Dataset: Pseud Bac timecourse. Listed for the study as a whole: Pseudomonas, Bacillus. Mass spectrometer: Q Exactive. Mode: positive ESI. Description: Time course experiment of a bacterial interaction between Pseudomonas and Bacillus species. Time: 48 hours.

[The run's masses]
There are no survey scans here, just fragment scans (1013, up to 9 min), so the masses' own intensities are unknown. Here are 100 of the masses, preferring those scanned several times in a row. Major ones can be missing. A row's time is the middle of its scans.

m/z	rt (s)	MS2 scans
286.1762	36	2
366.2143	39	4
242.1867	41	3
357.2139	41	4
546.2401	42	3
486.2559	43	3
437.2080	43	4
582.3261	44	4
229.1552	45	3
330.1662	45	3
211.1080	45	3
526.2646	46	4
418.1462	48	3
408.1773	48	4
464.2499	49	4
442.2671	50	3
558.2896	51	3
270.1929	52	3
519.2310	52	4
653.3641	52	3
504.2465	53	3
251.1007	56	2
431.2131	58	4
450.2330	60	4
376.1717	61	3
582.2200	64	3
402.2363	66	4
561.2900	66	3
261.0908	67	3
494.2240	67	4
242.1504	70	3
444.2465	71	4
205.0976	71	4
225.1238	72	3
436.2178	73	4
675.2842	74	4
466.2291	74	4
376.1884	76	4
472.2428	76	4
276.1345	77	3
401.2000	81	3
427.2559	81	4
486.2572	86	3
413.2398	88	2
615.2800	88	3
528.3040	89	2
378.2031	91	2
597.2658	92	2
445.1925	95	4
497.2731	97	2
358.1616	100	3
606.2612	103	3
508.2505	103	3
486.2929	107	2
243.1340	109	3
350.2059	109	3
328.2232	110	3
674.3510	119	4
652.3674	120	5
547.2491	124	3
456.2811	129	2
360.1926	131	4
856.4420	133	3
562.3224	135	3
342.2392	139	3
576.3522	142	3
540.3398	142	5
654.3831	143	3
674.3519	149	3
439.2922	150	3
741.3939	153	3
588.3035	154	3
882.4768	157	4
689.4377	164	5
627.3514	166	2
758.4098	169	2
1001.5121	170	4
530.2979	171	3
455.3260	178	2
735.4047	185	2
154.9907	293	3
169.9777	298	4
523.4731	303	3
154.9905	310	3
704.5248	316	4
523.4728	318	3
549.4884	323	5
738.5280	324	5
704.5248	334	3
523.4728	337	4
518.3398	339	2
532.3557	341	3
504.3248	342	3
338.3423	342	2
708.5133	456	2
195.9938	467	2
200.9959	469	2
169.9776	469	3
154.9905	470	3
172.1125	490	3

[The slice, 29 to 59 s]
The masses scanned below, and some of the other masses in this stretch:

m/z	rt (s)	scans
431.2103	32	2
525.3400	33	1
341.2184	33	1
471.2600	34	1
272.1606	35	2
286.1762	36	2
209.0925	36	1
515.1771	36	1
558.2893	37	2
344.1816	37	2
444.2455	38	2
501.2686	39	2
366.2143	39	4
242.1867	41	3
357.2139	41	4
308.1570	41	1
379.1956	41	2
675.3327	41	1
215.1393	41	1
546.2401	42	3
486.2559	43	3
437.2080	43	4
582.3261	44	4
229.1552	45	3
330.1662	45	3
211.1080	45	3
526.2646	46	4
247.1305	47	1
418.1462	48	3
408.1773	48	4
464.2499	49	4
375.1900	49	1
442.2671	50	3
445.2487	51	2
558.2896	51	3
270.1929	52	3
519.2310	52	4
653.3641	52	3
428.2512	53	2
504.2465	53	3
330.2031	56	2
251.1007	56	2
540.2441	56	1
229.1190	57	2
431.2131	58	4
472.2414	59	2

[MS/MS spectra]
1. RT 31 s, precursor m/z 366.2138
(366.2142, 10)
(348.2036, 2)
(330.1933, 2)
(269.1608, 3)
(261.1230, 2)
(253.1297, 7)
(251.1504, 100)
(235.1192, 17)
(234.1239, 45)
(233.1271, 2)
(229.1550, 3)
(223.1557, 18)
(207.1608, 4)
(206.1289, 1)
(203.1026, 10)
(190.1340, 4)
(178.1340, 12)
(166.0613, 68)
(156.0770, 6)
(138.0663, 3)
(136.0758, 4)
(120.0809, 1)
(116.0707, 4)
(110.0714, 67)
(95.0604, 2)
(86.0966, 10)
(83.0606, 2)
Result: Tentatively CC(C)CC(N)C(=O)NC(Cc1cnc[nH]1)C(=O)N1CCCC1C(=O)O or a related isomer (C17H27N5O4, [M+H]+).
Fragment ions: 86.0966 C5H12N+; 110.0714 C5H8N3+; 136.0758 C8H10NO+; 156.0770 C6H10N3O2+; 166.0613 C7H8N3O2+; 178.1340 C10H16N3+; 203.1026 C8H15N2O4+; 223.1557 C11H19N4O+; 234.1239 C12H16N3O2+; 235.1192 C11H15N4O2+; 251.1504 C12H19N4O2+; 253.1297 C11H17N4O3+; 366.2142 C17H28N5O4+ (precursor)
Candidates for C17H27N5O4 [M+H]+, with the chance of each: CC(C)CC(N)C(=O)NC(Cc1cnc[nH]1)C(=O)N1CCCC1C(=O)O: 0.39; CCC(C)C(N)C(=O)NC(Cc1cnc[nH]1)C(=O)N1CCCC1C(=O)O: 0.17; not listed: 0.44

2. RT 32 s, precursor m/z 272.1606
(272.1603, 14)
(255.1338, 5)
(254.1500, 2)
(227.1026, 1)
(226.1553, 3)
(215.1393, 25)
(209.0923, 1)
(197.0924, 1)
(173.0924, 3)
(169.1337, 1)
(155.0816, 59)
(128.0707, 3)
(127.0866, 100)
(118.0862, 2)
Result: Likely Gly-Pro-Val, CC(C)C(NC(=O)C1CCCN1C(=O)CN)C(=O)O or a close isomer (C12H21N3O4, [M+H]+).
Fragment ions: 127.0866 C6H11N2O+; 155.0816 C7H11N2O2+; 215.1393 C10H19N2O3+ (C2H3NO lost); 255.1338 C12H19N2O4+ (NH3 lost); 272.1603 C12H22N3O4+ (precursor)

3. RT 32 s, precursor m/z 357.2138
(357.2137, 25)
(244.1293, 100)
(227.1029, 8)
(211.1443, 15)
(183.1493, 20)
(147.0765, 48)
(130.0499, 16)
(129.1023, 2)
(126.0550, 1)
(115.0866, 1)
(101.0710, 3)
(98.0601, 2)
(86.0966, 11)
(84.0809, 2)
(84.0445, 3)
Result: Tentatively Ile-Pro-Gln, CCC(C)C(N)C(=O)N1CCCC1C(=O)NC(CCC(N)=O)C(=O)O or a related isomer (C16H28N4O5, [M+H]+).
Fragment ions: 86.0966 C5H12N+; 130.0499 C5H8NO3+; 147.0765 C5H11N2O3+; 183.1493 C10H19N2O+; 211.1443 C11H19N2O2+; 227.1029 C10H15N2O4+; 244.1293 C10H18N3O4+; 357.2137 C16H29N4O5+ (precursor)
Candidates for C16H28N4O5 [M+H]+, with the chance of each: Ile-Pro-Gln, CCC(C)C(N)C(=O)N1CCCC1C(=O)NC(CCC(N)=O)C(=O)O: 0.38; Leu-Pro-Gln, CC(C)CC(N)C(=O)N1CCCC1C(=O)NC(CCC(N)=O)C(=O)O: 0.20; not listed: 0.42

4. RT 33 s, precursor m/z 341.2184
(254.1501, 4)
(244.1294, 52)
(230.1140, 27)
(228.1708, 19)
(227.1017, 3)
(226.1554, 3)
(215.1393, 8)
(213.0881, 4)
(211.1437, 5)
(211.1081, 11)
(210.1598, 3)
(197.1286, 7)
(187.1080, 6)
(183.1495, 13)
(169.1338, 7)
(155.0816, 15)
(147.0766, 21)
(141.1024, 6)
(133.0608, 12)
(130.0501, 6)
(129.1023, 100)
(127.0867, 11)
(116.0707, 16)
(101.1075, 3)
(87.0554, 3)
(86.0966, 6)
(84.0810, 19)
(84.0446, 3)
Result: Best ion formula, uncertain: C16H29N4O4+.
Fragment ions: 84.0810 C5H10N+; 86.0966 C5H12N+; 116.0707 C5H10NO2+; 127.0867 C6H11N2O+; 129.1023 C6H13N2O+; 130.0501 C5H8NO3+; 133.0608 C4H9N2O3+; 141.1024 C7H13N2O+; 147.0766 C5H11N2O3+; 155.0816 C7H11N2O2+; 169.1338 C9H17N2O+; 183.1495 C10H19N2O+; 187.1080 C8H15N2O3+; 197.1286 C10H17N2O2+; 211.1081 C10H15N2O3+; 211.1437 C11H19N2O2+; 213.0881 C9H13N2O4+; 215.1393 C10H19N2O3+; 228.1708 C11H22N3O2+; 230.1140 C9H16N3O4+; 244.1294 C10H18N3O4+ (C6H11N lost)

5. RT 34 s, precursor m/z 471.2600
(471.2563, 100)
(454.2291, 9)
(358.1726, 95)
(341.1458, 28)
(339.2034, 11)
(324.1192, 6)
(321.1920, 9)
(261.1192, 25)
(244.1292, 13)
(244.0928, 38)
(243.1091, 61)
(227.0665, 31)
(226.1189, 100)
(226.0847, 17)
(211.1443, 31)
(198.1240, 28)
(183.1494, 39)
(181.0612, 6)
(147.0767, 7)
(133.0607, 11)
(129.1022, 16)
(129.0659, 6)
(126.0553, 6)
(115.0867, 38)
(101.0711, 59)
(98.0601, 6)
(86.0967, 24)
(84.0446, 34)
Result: Best ion formula, uncertain: C20H35N6O7+. This scan alone may not settle the call.
Fragment ions: 84.0446 C4H6NO+; 86.0967 C5H12N+; 98.0601 C5H8NO+; 101.0711 C4H9N2O+; 115.0867 C5H11N2O+; 126.0553 C6H8NO2+; 129.0659 C5H9N2O2+; 129.1022 C6H13N2O+; 133.0607 C4H9N2O3+; 147.0767 C5H11N2O3+; 181.0612 C8H9N2O3+; 183.1494 C10H19N2O+; 198.1240 C9H16N3O2+; 211.1443 C11H19N2O2+; 226.1189 C10H16N3O3+; 243.1091 C9H15N4O4+; 244.0928 C9H14N3O5+; 244.1292 C10H18N3O4+; 261.1192 C9H17N4O5+; 324.1192 C14H18N3O6+; 339.2034 C16H27N4O4+; 341.1458 C14H21N4O6+; 358.1726 C14H24N5O6+; 454.2291 C20H32N5O7+ (NH3 lost); 471.2563 C20H35N6O7+ (precursor)

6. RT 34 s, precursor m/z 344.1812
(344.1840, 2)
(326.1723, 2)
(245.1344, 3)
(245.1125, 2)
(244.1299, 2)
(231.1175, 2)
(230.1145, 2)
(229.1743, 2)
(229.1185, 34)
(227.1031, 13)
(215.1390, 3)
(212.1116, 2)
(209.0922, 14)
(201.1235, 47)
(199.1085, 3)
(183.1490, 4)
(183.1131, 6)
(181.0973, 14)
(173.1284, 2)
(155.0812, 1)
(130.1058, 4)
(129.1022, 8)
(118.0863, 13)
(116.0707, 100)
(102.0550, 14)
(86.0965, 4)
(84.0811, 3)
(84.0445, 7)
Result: Likely Glu-Val-Pro, CC(C)C(NC(=O)C(N)CCC(=O)O)C(=O)N1CCCC1C(=O)O or a close isomer (C15H25N3O6, [M+H]+).
Fragment ions: 84.0445 C4H6NO+; 102.0550 C4H8NO2+; 116.0707 C5H10NO2+; 118.0863 C5H12NO2+; 129.1022 C6H13N2O+; 181.0973 C9H13N2O2+; 183.1131 C9H15N2O2+; 201.1235 C9H17N2O3+; 209.0922 C10H13N2O3+; 227.1031 C10H15N2O4+; 229.1185 C10H17N2O4+; 344.1840 C15H26N3O6+ (precursor)

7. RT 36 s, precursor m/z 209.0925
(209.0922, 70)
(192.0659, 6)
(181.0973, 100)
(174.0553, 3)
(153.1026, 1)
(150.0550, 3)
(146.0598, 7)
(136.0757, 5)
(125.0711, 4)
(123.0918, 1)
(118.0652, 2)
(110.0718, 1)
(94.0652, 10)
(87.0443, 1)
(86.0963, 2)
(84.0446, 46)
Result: Likely Kynurenine, Nc1ccccc1C(=O)CC(N)C(=O)O (C10H12N2O3, [M+H]+).
Fragment ions: 84.0446 C4H6NO+; 94.0652 C6H8N+; 125.0711 C6H9N2O+ (C4H4O2 lost); 136.0757 C8H10NO+ (C2H3NO2 lost); 146.0598 C9H8NO+ (CH5NO2 lost); 181.0973 C9H13N2O2+ (CO lost); 192.0659 C10H10NO3+ (NH3 lost); 209.0922 C10H13N2O3+ (precursor)
Candidates for C10H12N2O3 [M+H]+, with the chance of each: Kynurenine, Nc1ccccc1C(=O)CC(N)C(=O)O: 0.85; not listed: 0.15

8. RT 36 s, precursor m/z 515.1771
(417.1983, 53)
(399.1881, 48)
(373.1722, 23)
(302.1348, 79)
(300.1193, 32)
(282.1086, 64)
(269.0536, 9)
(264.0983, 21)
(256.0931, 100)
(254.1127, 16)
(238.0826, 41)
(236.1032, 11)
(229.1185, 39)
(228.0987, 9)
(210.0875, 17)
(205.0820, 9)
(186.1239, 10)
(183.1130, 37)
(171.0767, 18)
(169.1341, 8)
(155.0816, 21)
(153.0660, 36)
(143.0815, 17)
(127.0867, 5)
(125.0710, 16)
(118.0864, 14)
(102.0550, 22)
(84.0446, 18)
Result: The ion is C17H32N4O12P+. This scan alone may not settle the call.
Fragment ions: 84.0446 C4H6NO+; 102.0550 C4H8NO2+; 118.0864 C5H12NO2+; 125.0710 C6H9N2O+; 127.0867 C6H11N2O+; 143.0815 C6H11N2O2+; 153.0660 C7H9N2O2+; 155.0816 C7H11N2O2+; 169.1341 C9H17N2O+; 171.0767 C7H11N2O3+; 183.1130 C9H15N2O2+; 186.1239 C8H16N3O2+; 205.0820 C7H13N2O5+; 210.0875 C9H12N3O3+; 229.1185 C10H17N2O4+; 236.1032 C11H14N3O3+; 254.1127 C11H16N3O4+; 417.1983 C17H29N4O8+ (H3PO4 lost)

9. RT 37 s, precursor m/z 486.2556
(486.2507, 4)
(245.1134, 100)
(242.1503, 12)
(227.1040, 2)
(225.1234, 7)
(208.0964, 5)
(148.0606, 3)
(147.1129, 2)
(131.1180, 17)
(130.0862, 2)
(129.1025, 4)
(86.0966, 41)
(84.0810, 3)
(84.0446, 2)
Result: Best ion formula, uncertain: C21H36N5O8+.
Fragment ions: 86.0966 C5H12N+; 131.1180 C6H15N2O+; 208.0964 C11H14NO3+; 225.1234 C11H17N2O3+; 242.1503 C11H20N3O3+; 245.1134 C10H17N2O5+; 486.2507 C21H36N5O8+ (precursor)

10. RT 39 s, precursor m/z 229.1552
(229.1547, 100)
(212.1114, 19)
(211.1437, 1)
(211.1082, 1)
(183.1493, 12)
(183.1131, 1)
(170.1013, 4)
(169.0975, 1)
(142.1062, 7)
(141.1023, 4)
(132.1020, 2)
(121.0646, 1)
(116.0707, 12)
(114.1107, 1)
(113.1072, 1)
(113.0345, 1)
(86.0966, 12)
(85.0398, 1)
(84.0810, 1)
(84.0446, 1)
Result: C11H21N2O3+; most likely C11H20N2O3 as [M+H]+. No structure assigned.
Fragment ions: 85.0398 C3H5N2O+; 86.0966 C5H12N+; 113.0345 C4H5N2O2+; 116.0707 C5H10NO2+; 132.1020 C6H14NO2+ (C5H7NO lost); 141.1023 C7H13N2O+ (C4H8O2 lost); 169.0975 C8H13N2O2+ (C3H8O lost); 183.1131 C9H15N2O2+ (C2H6O lost); 183.1493 C10H19N2O+ (CH2O2 lost); 229.1547 C11H21N2O3+ (precursor)

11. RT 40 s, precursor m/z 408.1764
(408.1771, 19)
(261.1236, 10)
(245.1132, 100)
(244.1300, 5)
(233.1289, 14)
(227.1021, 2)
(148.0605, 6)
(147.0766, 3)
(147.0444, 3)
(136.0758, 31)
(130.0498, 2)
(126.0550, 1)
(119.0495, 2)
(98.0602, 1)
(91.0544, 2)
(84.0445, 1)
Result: Likely Tyr-Pro-Glu, NC(Cc1ccc(O)cc1)C(=O)N1CCCC1C(=O)NC(CCC(=O)O)C(=O)O or a close isomer (C19H25N3O7, [M+H]+).
Fragment ions: 136.0758 C8H10NO+; 148.0605 C5H10NO4+; 233.1289 C13H17N2O2+; 244.1300 C10H18N3O4+; 245.1132 C10H17N2O5+; 261.1236 C14H17N2O3+; 408.1771 C19H26N3O7+ (precursor)

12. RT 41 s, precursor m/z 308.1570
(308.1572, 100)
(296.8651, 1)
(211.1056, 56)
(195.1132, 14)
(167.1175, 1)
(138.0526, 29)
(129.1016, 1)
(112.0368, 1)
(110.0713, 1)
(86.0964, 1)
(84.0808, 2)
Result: C13H23N3NaO4+; most likely C13H23N3O4 as [M+Na]+. No structure assigned.
Fragment ions: 138.0526 C5H9NNaO2+; 195.1132 C10H15N2O2+; 211.1056 C8H16N2NaO3+ (C5H7NO lost); 308.1572 C13H23N3NaO4+ (precursor)
Candidates for C13H23N3O4 [M+Na]+, with the chance of each: Ala-Val-Pro, CC(N)C(=O)NC(C(=O)N1CCCC1C(=O)O)C(C)C: 0.49; not listed: 0.51

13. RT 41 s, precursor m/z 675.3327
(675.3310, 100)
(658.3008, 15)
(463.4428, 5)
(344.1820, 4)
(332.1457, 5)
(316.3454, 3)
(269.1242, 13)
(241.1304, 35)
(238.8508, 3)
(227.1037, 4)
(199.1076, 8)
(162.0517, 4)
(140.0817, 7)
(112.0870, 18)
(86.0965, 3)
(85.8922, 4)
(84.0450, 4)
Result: Best ion formula, uncertain: C27H47N8O12+.
Fragment ions: 84.0450 C4H6NO+; 86.0965 C5H12N+; 112.0870 C5H10N3+; 140.0817 C6H10N3O+; 199.1076 C9H15N2O3+; 241.1304 C10H17N4O3+; 316.3454 C17H42N5+; 658.3008 C27H44N7O12+ (NH3 lost); 675.3310 C27H47N8O12+ (precursor)

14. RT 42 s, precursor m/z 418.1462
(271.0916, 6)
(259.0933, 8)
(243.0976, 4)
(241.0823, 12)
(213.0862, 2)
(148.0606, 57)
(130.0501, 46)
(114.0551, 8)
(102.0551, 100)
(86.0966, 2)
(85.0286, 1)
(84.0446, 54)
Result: C16H24N3O10+; most likely C16H23N3O10 as [M+H]+. No structure assigned.
Fragment ions: 84.0446 C4H6NO+; 102.0551 C4H8NO2+; 114.0551 C5H8NO2+; 130.0501 C5H8NO3+; 148.0606 C5H10NO4+; 241.0823 C10H13N2O5+; 243.0976 C10H15N2O5+; 259.0933 C10H15N2O6+; 271.0916 C11H15N2O6+

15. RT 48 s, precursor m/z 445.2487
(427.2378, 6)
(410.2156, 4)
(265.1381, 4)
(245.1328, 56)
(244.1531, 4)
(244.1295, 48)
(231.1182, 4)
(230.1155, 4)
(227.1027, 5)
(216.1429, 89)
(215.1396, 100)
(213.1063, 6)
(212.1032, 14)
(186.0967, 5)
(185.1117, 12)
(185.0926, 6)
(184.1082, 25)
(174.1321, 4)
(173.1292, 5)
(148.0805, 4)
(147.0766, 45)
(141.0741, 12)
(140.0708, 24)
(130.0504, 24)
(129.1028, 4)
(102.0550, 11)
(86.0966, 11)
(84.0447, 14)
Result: Fragments with one fitting formula: 147.0766 C5H11N2O3+, 130.0504 C5H8NO3+, 102.0550 C4H8NO2+, 86.0966 C5H12N+, 84.0447 C4H6NO+. Tentative formulas, best first: C20H37N4O5S+ 0.32.

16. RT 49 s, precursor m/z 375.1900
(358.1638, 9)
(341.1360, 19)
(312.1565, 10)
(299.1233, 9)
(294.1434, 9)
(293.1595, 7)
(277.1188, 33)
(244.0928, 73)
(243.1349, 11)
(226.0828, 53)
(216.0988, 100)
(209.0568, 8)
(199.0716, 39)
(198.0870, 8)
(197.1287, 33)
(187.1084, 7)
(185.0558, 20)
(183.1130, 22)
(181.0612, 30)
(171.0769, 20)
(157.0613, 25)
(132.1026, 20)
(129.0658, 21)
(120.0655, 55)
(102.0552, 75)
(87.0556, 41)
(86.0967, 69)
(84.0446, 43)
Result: Tentatively Asn-Glu-Ile, CCC(C)C(NC(=O)C(CCC(=O)O)NC(=O)C(N)CC(N)=O)C(=O)O or a related isomer (C15H26N4O7, [M+H]+).
Fragment ions: 84.0446 C4H6NO+; 86.0967 C5H12N+; 87.0556 C3H7N2O+; 102.0552 C4H8NO2+; 120.0655 C4H10NO3+; 129.0658 C5H9N2O2+; 132.1026 C6H14NO2+; 157.0613 C6H9N2O3+; 171.0769 C7H11N2O3+; 181.0612 C8H9N2O3+; 183.1130 C9H15N2O2+; 185.0558 C7H9N2O4+; 187.1084 C8H15N2O3+; 197.1287 C10H17N2O2+; 198.0870 C8H12N3O3+; 199.0716 C8H11N2O4+; 216.0988 C8H14N3O4+; 226.0828 C9H12N3O4+; 243.1349 C11H19N2O4+; 244.0928 C9H14N3O5+; 277.1188 C14H17N2O4+; 294.1434 C14H20N3O4+; 299.1233 C13H19N2O6+ (C2H8N2O lost); 312.1565 C14H22N3O5+ (CH5NO2 lost)
Candidates for C15H26N4O7 [M+H]+, with the chance of each: Asn-Glu-Ile, CCC(C)C(NC(=O)C(CCC(=O)O)NC(=O)C(N)CC(N)=O)C(=O)O: 0.33; Asn-Glu-Leu, CC(C)CC(NC(=O)C(CCC(=O)O)NC(=O)C(N)CC(N)=O)C(=O)O: 0.03; not listed: 0.64

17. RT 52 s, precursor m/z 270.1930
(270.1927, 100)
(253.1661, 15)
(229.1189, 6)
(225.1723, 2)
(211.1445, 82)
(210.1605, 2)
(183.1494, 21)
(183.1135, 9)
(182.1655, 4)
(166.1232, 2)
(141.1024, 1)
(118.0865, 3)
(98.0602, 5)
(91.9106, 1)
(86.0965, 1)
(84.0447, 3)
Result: Tentatively cyclo(L-Leu-Arg), CC(C)CC1NC(=O)C(CCCNC(=N)N)NC1=O or a related isomer (C12H23N5O2, [M+H]+).
Fragment ions: 84.0447 C4H6NO+; 98.0602 C5H8NO+; 118.0865 C5H12NO2+; 182.1655 C10H20N3+ (C2H4N2O2 lost); 183.1135 C9H15N2O2+ (C3H9N3 lost); 183.1494 C10H19N2O+ (C2H5N3O lost); 211.1445 C11H19N2O2+ (CH5N3 lost); 253.1661 C12H21N4O2+ (NH3 lost); 270.1927 C12H24N5O2+ (precursor)
Candidates for C12H23N5O2 [M+H]+, with the chance of each: cyclo(L-Leu-Arg), CC(C)CC1NC(=O)C(CCCNC(=N)N)NC1=O: 0.42; CCC(C)C1NC(=O)C(CCCNC(=N)N)NC1=O (in silico): 0.08; not listed: 0.50

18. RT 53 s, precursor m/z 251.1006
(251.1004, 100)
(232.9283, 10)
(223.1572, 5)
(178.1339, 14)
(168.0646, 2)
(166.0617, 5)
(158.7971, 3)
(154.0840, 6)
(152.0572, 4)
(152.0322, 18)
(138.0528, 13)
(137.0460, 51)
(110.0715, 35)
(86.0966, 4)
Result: Best ion formula, uncertain: C10H16N2NaO4+.

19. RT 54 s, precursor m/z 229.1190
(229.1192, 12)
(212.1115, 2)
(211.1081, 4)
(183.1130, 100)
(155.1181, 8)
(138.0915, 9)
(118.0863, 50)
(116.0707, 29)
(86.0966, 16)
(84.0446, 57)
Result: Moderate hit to Pyroglutamylvaline, CC(C)C(NC(=O)C1CCC(=O)N1)C(=O)O; C10H16N2O4 as [M+H]+. The formula is firmer than the structure.
Fragment ions: 84.0446 C4H6NO+; 86.0966 C5H12N+; 116.0707 C5H10NO2+; 118.0863 C5H12NO2+; 138.0915 C8H12NO+ (C2H5NO3 lost); 155.1181 C8H15N2O+ (C2H2O3 lost); 183.1130 C9H15N2O2+ (CH2O2 lost); 211.1081 C10H15N2O3+ (H2O lost); 229.1192 C10H17N2O4+ (precursor)

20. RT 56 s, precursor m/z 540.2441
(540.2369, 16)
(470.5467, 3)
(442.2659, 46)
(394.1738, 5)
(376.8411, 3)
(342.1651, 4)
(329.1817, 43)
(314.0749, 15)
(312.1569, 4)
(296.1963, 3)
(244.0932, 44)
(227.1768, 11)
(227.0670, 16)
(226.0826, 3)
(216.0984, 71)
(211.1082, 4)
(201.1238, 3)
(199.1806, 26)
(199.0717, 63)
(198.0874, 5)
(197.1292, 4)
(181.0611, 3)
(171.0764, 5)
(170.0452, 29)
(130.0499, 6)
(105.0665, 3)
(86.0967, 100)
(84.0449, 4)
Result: C20H39N5O10P+; most likely C20H38N5O10P as [M+H]+. No structure assigned.
Fragment ions: 86.0967 C5H12N+; 130.0499 C5H8NO3+; 170.0452 C7H8NO4+; 171.0764 C7H11N2O3+; 198.0874 C8H12N3O3+; 199.0717 C8H11N2O4+; 199.1806 C11H23N2O+; 227.1768 C12H23N2O2+; 314.0749 C8H17N3O8P+; 342.1651 C15H24N3O6+; 442.2659 C20H36N5O6+ (H3PO4 lost)

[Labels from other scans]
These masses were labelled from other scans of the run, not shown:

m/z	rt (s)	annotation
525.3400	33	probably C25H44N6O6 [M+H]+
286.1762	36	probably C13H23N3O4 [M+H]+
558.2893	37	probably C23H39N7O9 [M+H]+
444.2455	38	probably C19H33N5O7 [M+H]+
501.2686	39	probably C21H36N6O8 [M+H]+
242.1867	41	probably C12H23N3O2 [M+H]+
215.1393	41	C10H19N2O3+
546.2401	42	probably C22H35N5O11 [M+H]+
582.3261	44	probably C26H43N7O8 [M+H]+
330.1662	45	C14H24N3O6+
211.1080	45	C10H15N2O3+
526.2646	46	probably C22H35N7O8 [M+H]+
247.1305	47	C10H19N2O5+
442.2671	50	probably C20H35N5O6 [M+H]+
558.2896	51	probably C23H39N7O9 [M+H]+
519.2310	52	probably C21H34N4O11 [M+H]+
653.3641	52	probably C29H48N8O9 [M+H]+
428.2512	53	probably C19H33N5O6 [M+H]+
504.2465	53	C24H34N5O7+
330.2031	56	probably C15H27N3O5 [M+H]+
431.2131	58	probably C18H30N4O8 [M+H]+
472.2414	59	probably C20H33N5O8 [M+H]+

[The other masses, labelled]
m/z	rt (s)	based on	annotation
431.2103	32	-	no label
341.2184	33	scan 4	tentatively C16H29N4O4+
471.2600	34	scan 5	tentatively C20H35N6O7+
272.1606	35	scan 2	likely Gly-Pro-Val or an isomer, C12H21N3O4 [M+H]+
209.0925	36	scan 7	likely Kynurenine, C10H12N2O3 [M+H]+
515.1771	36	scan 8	probably C17H32N4O12P+
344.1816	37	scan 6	likely Glu-Val-Pro or an isomer, C15H25N3O6 [M+H]+
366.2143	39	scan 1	tentatively CC(C)CC(N)C(=O)NC(Cc1cnc[nH]1)C(=O)N1CCCC1C(=O)O or an isomer, C17H27N5O4 [M+H]+
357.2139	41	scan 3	tentatively Ile-Pro-Gln or an isomer, C16H28N4O5 [M+H]+
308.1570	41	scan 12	probably C13H23N3O4 [M+Na]+
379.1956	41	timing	probably [M+Na]+ of the molecule that gives 357.2139 (tentatively Ile-Pro-Gln or an isomer)
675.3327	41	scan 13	tentatively C27H47N8O12+
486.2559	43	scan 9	tentatively C21H36N5O8+
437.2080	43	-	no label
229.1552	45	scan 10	probably C11H20N2O3 [M+H]+
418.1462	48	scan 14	probably C16H23N3O10 [M+H]+
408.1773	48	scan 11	likely Tyr-Pro-Glu or an isomer, C19H25N3O7 [M+H]+
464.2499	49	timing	probably [M+Na]+ of the molecule that gives 442.2671 (C20H35N5O6)
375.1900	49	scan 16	tentatively Asn-Glu-Ile or an isomer, C15H26N4O7 [M+H]+
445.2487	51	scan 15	no label
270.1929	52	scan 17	tentatively cyclo(L-Leu-Arg) or an isomer, C12H23N5O2 [M+H]+
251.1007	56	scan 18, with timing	probably [M+Na]+ of the molecule that gives 229.1190 (tentatively Pyroglutamylvaline or an isomer)
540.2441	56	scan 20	probably C20H38N5O10P [M+H]+
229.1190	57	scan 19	tentatively Pyroglutamylvaline or an isomer, C10H16N2O4 [M+H]+

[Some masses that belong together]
- At 41 s, 2 masses probably come from one molecule, tentatively Ile-Pro-Gln or an isomer (C16H28N4O5): 357.2139 [M+H]+ and 379.1956 [M+Na]+.
- At 50 s, 2 masses probably come from one molecule, C20H35N5O6: 442.2671 [M+H]+ and 464.2499 [M+Na]+.
- At 57 s, 2 masses probably come from one molecule, tentatively Pyroglutamylvaline or an isomer (C10H16N2O4): 229.1190 [M+H]+ and 251.1007 [M+Na]+.